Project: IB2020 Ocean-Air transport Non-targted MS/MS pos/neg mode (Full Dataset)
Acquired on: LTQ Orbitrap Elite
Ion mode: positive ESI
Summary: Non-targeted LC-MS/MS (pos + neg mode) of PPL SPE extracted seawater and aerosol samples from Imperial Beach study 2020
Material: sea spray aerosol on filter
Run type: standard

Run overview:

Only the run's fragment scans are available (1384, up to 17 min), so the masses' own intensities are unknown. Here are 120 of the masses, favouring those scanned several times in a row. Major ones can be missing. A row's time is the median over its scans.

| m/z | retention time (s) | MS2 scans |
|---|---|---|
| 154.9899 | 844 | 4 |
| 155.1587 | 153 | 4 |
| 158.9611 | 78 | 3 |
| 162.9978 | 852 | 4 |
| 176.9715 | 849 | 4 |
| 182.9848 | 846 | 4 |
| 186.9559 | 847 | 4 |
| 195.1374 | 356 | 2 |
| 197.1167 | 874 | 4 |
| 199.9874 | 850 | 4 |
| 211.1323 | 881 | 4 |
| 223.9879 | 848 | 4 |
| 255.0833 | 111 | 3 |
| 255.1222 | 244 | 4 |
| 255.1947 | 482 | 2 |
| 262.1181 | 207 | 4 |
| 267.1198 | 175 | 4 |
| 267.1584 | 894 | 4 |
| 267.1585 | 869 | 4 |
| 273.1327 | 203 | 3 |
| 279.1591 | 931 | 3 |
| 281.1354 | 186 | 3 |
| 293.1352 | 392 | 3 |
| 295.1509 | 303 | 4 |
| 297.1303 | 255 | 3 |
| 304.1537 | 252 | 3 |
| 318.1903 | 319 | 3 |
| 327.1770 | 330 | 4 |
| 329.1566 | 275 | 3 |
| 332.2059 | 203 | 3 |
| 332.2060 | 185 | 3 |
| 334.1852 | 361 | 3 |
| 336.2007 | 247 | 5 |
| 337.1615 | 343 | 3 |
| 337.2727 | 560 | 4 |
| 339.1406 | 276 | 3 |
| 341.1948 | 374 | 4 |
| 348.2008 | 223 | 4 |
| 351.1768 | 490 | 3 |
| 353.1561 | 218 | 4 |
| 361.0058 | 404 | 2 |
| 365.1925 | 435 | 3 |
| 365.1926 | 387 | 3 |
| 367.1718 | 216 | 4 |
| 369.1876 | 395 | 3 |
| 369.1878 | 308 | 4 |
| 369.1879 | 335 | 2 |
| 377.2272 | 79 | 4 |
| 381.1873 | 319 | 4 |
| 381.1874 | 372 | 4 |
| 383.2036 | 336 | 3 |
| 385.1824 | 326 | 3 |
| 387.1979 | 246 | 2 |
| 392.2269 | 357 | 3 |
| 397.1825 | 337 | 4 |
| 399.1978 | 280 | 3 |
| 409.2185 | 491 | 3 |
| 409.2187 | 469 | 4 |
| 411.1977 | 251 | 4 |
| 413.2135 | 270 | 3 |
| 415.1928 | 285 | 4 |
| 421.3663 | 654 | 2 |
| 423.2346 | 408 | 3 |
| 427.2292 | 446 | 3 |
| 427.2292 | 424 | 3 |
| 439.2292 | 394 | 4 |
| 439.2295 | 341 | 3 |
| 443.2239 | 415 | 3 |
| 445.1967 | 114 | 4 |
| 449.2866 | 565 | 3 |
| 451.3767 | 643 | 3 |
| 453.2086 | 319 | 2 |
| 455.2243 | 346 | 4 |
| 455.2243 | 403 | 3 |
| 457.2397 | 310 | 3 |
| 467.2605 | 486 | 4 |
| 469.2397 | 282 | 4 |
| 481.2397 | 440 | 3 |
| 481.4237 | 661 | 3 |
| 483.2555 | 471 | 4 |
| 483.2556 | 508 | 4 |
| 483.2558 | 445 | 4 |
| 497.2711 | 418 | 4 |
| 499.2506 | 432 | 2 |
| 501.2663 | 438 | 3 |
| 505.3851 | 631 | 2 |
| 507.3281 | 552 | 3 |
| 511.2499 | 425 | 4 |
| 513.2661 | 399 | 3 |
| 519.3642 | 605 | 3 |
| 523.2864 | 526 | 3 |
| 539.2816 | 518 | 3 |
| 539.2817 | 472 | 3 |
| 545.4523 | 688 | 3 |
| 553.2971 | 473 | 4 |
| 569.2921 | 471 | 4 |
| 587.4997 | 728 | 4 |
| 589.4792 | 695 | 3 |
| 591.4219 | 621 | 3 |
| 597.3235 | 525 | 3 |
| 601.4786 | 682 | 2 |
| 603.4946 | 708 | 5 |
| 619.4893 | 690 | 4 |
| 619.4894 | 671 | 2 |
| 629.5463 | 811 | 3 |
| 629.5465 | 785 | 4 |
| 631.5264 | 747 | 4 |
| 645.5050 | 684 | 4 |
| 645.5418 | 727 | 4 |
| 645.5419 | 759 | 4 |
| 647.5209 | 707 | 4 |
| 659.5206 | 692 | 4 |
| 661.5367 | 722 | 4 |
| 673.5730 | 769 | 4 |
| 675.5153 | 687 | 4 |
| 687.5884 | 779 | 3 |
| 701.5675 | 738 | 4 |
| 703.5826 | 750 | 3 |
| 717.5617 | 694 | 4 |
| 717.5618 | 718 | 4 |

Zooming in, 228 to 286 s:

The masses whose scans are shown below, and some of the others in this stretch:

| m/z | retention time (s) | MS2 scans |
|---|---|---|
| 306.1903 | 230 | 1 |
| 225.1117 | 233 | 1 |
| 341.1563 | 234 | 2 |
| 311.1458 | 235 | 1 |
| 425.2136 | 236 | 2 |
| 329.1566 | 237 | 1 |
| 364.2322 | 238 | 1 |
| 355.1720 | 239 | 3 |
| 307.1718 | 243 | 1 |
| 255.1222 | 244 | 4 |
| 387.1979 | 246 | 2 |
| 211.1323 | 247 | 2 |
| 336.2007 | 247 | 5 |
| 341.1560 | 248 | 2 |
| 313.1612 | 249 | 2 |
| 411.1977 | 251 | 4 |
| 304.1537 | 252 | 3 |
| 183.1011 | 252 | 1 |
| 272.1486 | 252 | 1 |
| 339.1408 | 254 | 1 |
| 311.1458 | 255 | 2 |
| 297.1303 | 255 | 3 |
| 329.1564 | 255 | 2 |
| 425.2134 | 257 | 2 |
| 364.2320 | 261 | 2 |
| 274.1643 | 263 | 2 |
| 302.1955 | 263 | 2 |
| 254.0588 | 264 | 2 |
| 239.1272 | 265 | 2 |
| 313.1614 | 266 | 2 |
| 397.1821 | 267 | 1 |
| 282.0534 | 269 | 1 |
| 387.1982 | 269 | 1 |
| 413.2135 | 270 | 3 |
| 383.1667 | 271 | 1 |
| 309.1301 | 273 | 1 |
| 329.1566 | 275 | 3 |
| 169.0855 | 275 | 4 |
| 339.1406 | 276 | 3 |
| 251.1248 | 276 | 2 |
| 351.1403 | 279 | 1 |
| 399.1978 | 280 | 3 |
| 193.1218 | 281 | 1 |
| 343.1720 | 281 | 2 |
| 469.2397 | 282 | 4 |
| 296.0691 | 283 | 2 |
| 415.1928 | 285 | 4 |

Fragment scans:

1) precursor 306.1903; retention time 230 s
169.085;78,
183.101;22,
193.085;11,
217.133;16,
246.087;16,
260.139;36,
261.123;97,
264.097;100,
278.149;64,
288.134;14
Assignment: No formula scored well. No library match.

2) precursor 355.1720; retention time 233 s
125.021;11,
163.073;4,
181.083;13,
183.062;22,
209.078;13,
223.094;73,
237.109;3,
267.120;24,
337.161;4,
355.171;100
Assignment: Likely formula C16H28O7 ([M+Na]+, ion C16H28NaO7+). (p = 0.82)

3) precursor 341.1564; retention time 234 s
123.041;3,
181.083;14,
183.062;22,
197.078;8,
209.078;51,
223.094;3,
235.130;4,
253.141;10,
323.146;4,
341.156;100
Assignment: Likely formula C15H26O7 ([M+Na]+, ion C15H26NaO7+). (p = 0.77)

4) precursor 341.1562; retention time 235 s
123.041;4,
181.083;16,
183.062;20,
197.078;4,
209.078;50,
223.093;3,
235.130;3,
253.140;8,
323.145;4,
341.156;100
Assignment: Likely formula C15H26O7 ([M+Na]+, ion C15H26NaO7+). (p = 0.77)

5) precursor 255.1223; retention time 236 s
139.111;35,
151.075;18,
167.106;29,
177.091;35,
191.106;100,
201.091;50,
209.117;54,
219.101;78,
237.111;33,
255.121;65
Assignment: Assigned ions: 219.101 C13H15O3+, 209.117 C12H17O3+, 201.091 C13H13O2+, 191.106 C12H15O2+. Composition C13H19O5+; not identified further. (p = 1.00)

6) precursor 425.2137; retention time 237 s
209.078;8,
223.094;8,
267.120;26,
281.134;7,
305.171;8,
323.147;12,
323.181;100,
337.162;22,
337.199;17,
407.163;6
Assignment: Candidate ion formulas, none certain: C20H34NaO8+, score 0.16. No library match.

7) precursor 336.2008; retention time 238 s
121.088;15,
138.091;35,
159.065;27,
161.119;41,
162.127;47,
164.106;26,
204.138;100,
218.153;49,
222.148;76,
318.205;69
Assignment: Tentative composition C15H30NO7+. This scan alone may not settle the call. (p = 0.89)

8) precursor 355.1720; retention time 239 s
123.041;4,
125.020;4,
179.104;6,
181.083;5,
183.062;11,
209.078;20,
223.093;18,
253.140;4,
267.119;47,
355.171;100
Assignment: Likely formula C16H28O7 ([M+Na]+, ion C16H28NaO7+). (p = 0.80)

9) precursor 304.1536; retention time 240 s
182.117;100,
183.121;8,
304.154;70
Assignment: [M+H]+, C17H21NO4, COC(=O)C1C(OC(=O)c2ccccc2)CC2CCC1N2C, Cocaine [level 2]

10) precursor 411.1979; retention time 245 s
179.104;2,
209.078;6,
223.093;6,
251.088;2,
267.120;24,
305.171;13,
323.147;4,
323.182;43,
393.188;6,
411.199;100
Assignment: Mass differences fit H2O to 393.188. Likely formula C19H32O8 ([M+Na]+, ion C19H32NaO8+). (p = 0.86)

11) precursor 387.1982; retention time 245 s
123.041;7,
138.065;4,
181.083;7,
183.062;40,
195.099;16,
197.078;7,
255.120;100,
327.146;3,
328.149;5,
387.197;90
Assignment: Likely formula C17H32O8 ([M+Na]+, ion C17H32NaO8+). (p = 0.88)

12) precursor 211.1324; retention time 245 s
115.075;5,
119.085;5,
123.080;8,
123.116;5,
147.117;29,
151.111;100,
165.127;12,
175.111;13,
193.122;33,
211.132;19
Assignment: Likely formula C12H18O3 ([M+H]+, ion C12H19O3+). (p = 0.89).
Chance of each structure for C12H18O3 [M+H]+:
- Jasmonic acid, CCC=CCC1C(=O)CCC1CC(=O)O 0.18
- CCCc1oc(CCC(=O)O)c(C)c1C (in silico) 0.09
- something else 0.73

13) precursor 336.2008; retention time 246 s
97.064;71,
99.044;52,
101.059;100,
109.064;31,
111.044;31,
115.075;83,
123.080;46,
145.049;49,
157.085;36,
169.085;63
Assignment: Likely formula C15H26O7 ([M+NH4]+, ion C15H30NO7+). (p = 0.86)

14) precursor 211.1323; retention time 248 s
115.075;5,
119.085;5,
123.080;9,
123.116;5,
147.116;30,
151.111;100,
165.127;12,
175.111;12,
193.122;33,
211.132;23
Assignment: Fragment formulas: 193.122 C12H17O2+, 151.111 C10H15O+, 147.116 C11H15+. Likely formula C12H18O3 ([M+H]+, ion C12H19O3+). (p = 0.85)

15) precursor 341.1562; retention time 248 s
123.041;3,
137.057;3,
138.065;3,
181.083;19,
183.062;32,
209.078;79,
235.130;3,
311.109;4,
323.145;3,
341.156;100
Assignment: Fragments: 209.078 C9H14NaO4+, 183.062 C7H12NaO4+, 181.083 C8H14NaO3+. Likely formula C15H26O7 ([M+Na]+, ion C15H26NaO7+). (p = 0.78)

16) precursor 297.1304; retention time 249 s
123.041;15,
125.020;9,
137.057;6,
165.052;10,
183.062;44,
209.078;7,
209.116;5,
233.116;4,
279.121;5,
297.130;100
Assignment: Mass differences fit H2O to 279.121. Peaks explained: 209.116 C12H17O3+, 209.078 C9H14NaO4+, 183.062 C7H12NaO4+, 165.052 C7H10NaO3+, 137.057 C6H10NaO2+, 125.020 C4H6NaO3+. Likely formula C13H22O6 ([M+Na]+, ion C13H22NaO6+). (p = 0.82)

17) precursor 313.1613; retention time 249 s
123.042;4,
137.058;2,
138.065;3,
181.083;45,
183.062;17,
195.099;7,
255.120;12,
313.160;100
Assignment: Fragment formulas: 183.062 C7H12NaO4+, 181.083 C8H14NaO3+. Likely formula C14H26O6 ([M+Na]+, ion C14H26NaO6+). (p = 0.86)

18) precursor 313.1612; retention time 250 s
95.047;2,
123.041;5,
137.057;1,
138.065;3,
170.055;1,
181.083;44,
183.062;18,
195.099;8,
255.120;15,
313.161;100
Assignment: Likely formula C14H26O6 ([M+Na]+, ion C14H26NaO6+). (p = 0.87)

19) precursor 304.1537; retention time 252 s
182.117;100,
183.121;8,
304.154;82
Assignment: Level 2: Cocaine | C17H21NO4 | [M+H]+ | C1(OC(=O)c2ccccc2)CC2CCC(C1C(=O)OC)N2C

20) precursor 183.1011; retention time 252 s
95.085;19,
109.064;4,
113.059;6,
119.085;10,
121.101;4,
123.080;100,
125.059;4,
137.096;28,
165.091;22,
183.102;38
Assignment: Likely formula C10H14O3 ([M+H]+, ion C10H15O3+). (p = 0.87)

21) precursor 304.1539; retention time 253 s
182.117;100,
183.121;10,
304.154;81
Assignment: Level 2: Cocaine | C17H21NO4 | [M+H]+ | c1ccccc1C(=O)OC1CC2CCC(C1C(=O)OC)N2C

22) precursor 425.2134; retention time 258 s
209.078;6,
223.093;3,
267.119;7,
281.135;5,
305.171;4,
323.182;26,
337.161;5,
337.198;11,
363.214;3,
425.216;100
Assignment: Likely formula C20H34O8 ([M+Na]+, ion C20H34NaO8+). (p = 0.99)

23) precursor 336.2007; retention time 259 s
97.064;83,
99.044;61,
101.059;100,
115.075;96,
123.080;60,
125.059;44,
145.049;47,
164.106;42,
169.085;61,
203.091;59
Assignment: Composition C15H30NO7+; not identified further. (p = 0.98)

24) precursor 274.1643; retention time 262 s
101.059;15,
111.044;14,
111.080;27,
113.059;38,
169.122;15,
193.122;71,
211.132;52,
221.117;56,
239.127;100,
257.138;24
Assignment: Composition C13H24NO5+; not identified further. (p = 1.00)

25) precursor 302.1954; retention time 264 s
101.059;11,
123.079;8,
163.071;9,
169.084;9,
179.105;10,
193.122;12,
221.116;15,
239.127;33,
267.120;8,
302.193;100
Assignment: Fragments: 239.127 C13H19O4+, 221.116 C13H17O3+, 193.122 C12H17O2+, 101.059 C5H9O2+. Composition C15H28NO5+; not identified further. (p = 0.93)

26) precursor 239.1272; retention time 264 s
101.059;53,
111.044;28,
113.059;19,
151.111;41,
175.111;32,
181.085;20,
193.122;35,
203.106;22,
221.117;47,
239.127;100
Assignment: Composition C13H19O4+; not identified further. (p = 0.99)

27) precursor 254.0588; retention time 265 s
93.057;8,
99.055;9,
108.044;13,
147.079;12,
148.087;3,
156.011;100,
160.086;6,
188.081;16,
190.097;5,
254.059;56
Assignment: Fragment formulas: 188.081 C10H10N3O+, 156.011 C6H6NO2S+, 108.044 C6H6NO+. Likely formula C10H11N3O3S ([M+H]+, ion C10H12N3O3S+). (p = 0.99)

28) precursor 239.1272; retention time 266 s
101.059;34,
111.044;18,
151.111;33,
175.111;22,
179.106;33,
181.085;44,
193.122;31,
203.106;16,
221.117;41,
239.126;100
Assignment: Composition C13H19O4+; not identified further. (p = 0.91)

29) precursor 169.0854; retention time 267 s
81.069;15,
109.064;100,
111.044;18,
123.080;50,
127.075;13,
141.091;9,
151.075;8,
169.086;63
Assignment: Composition C9H13O3+; not identified further. (p = 1.00)

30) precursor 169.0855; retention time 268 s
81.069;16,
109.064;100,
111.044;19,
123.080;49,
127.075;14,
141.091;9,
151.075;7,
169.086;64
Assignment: Composition C9H13O3+; not identified further. (p = 1.00)

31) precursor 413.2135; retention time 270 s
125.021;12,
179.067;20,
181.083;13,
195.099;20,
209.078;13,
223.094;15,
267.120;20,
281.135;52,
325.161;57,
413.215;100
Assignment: Likely formula C19H34O8 ([M+Na]+, ion C19H34NaO8+). (p = 0.93)

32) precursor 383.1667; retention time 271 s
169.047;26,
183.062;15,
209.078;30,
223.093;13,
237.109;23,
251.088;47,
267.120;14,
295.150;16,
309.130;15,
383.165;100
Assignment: Mass differences fit C6H10O4 to 237.109. Fragments: 251.088 C11H16NaO5+, 209.078 C9H14NaO4+, 169.047 C6H10NaO4+. Likely formula C17H28O8 ([M+Na]+, ion C17H28NaO8+). (p = 0.89)

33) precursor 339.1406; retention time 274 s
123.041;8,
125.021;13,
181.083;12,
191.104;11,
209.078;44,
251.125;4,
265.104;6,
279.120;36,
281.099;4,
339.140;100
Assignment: Likely formula C15H24O7 ([M+Na]+, ion C15H24NaO7+). (p = 0.95)

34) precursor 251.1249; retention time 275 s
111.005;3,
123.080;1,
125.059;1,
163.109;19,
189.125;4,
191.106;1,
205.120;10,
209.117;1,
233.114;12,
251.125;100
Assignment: Likely formula C12H20O4 ([M+Na]+, ion C12H20NaO4+). (p = 0.96)

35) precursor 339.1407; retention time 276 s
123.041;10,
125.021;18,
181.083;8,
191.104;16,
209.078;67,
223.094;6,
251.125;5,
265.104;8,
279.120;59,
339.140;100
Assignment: Likely formula C15H24O7 ([M+Na]+, ion C15H24NaO7+). (p = 0.95)

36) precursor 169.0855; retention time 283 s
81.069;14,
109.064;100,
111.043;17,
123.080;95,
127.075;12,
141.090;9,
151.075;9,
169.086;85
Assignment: Assigned ions: 111.043 C6H7O2+, 109.064 C7H9O+. Composition C9H13O3+; not identified further. (p = 1.00)

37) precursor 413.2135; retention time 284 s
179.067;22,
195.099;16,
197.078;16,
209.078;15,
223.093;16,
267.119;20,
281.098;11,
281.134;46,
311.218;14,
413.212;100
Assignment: Assigned product ions: 281.134 C13H22NaO5+, 267.119 C12H20NaO5+, 179.067 C8H12NaO3+. Likely formula C19H34O8 ([M+Na]+, ion C19H34NaO8+). (p = 0.93)

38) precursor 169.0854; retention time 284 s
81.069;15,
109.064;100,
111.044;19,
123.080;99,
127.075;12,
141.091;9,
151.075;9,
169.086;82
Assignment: Composition C9H13O3+; not identified further. (p = 1.00)

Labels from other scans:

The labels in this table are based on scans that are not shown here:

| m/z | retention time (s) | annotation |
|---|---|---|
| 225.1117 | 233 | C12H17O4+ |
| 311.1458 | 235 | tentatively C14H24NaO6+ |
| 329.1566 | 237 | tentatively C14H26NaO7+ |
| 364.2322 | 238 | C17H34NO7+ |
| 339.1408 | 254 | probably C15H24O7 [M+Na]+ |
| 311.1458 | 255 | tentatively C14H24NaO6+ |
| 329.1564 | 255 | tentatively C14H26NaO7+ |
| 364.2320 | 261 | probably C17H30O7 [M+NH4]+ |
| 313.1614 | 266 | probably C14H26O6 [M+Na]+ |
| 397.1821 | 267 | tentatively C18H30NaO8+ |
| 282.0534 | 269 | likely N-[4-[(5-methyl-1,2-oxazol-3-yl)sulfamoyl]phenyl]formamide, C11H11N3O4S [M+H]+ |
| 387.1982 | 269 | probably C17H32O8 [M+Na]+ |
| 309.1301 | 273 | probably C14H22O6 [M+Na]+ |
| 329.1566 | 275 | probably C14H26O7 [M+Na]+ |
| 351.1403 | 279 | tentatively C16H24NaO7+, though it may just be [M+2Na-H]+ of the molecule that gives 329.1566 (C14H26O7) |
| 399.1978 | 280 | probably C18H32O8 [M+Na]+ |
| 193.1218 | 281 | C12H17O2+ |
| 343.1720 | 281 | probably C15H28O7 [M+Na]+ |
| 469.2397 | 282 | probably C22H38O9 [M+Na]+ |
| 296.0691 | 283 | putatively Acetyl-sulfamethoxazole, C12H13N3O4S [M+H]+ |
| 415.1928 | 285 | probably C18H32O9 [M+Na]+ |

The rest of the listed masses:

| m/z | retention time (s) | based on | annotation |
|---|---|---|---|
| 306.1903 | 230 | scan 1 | unassigned |
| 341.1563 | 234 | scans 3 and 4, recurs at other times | probably C15H26O7 [M+Na]+ (perhaps background, or a peak's tail) |
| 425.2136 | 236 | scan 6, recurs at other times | unassigned (perhaps background, or a peak's tail) |
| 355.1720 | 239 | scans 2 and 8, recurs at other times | probably C16H28O7 [M+Na]+ (perhaps background, or a peak's tail) |
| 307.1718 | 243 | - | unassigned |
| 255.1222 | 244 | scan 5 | C13H19O5+ |
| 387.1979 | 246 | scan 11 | probably C17H32O8 [M+Na]+ |
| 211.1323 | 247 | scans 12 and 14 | probably C12H18O3 [M+H]+ |
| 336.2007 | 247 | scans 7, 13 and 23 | probably C15H26O7 [M+NH4]+ |
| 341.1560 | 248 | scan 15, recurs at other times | probably C15H26O7 [M+Na]+ (perhaps background, or a peak's tail) |
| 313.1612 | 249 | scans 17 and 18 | probably C14H26O6 [M+Na]+ |
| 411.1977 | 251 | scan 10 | probably C19H32O8 [M+Na]+ |
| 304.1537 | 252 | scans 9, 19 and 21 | putatively Cocaine, C17H21NO4 [M+H]+ |
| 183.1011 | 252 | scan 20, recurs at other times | probably C10H14O3 [M+H]+ (perhaps background, or a peak's tail) |
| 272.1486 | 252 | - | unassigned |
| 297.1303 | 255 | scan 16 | probably C13H22O6 [M+Na]+ |
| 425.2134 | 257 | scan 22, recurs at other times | probably C20H34O8 [M+Na]+ (perhaps background, or a peak's tail) |
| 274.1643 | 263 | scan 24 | C13H24NO5+ |
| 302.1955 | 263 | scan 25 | C15H28NO5+ |
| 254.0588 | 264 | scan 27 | probably C10H11N3O3S [M+H]+ |
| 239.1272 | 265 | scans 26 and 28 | C13H19O4+ |
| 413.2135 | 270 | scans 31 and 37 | probably C19H34O8 [M+Na]+ |
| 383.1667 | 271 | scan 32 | probably C17H28O8 [M+Na]+ |
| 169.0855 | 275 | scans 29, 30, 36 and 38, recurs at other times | C9H13O3+ (perhaps background, or a peak's tail) |
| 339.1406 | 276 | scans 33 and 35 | probably C15H24O7 [M+Na]+ |
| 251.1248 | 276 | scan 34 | probably C12H20O4 [M+Na]+ |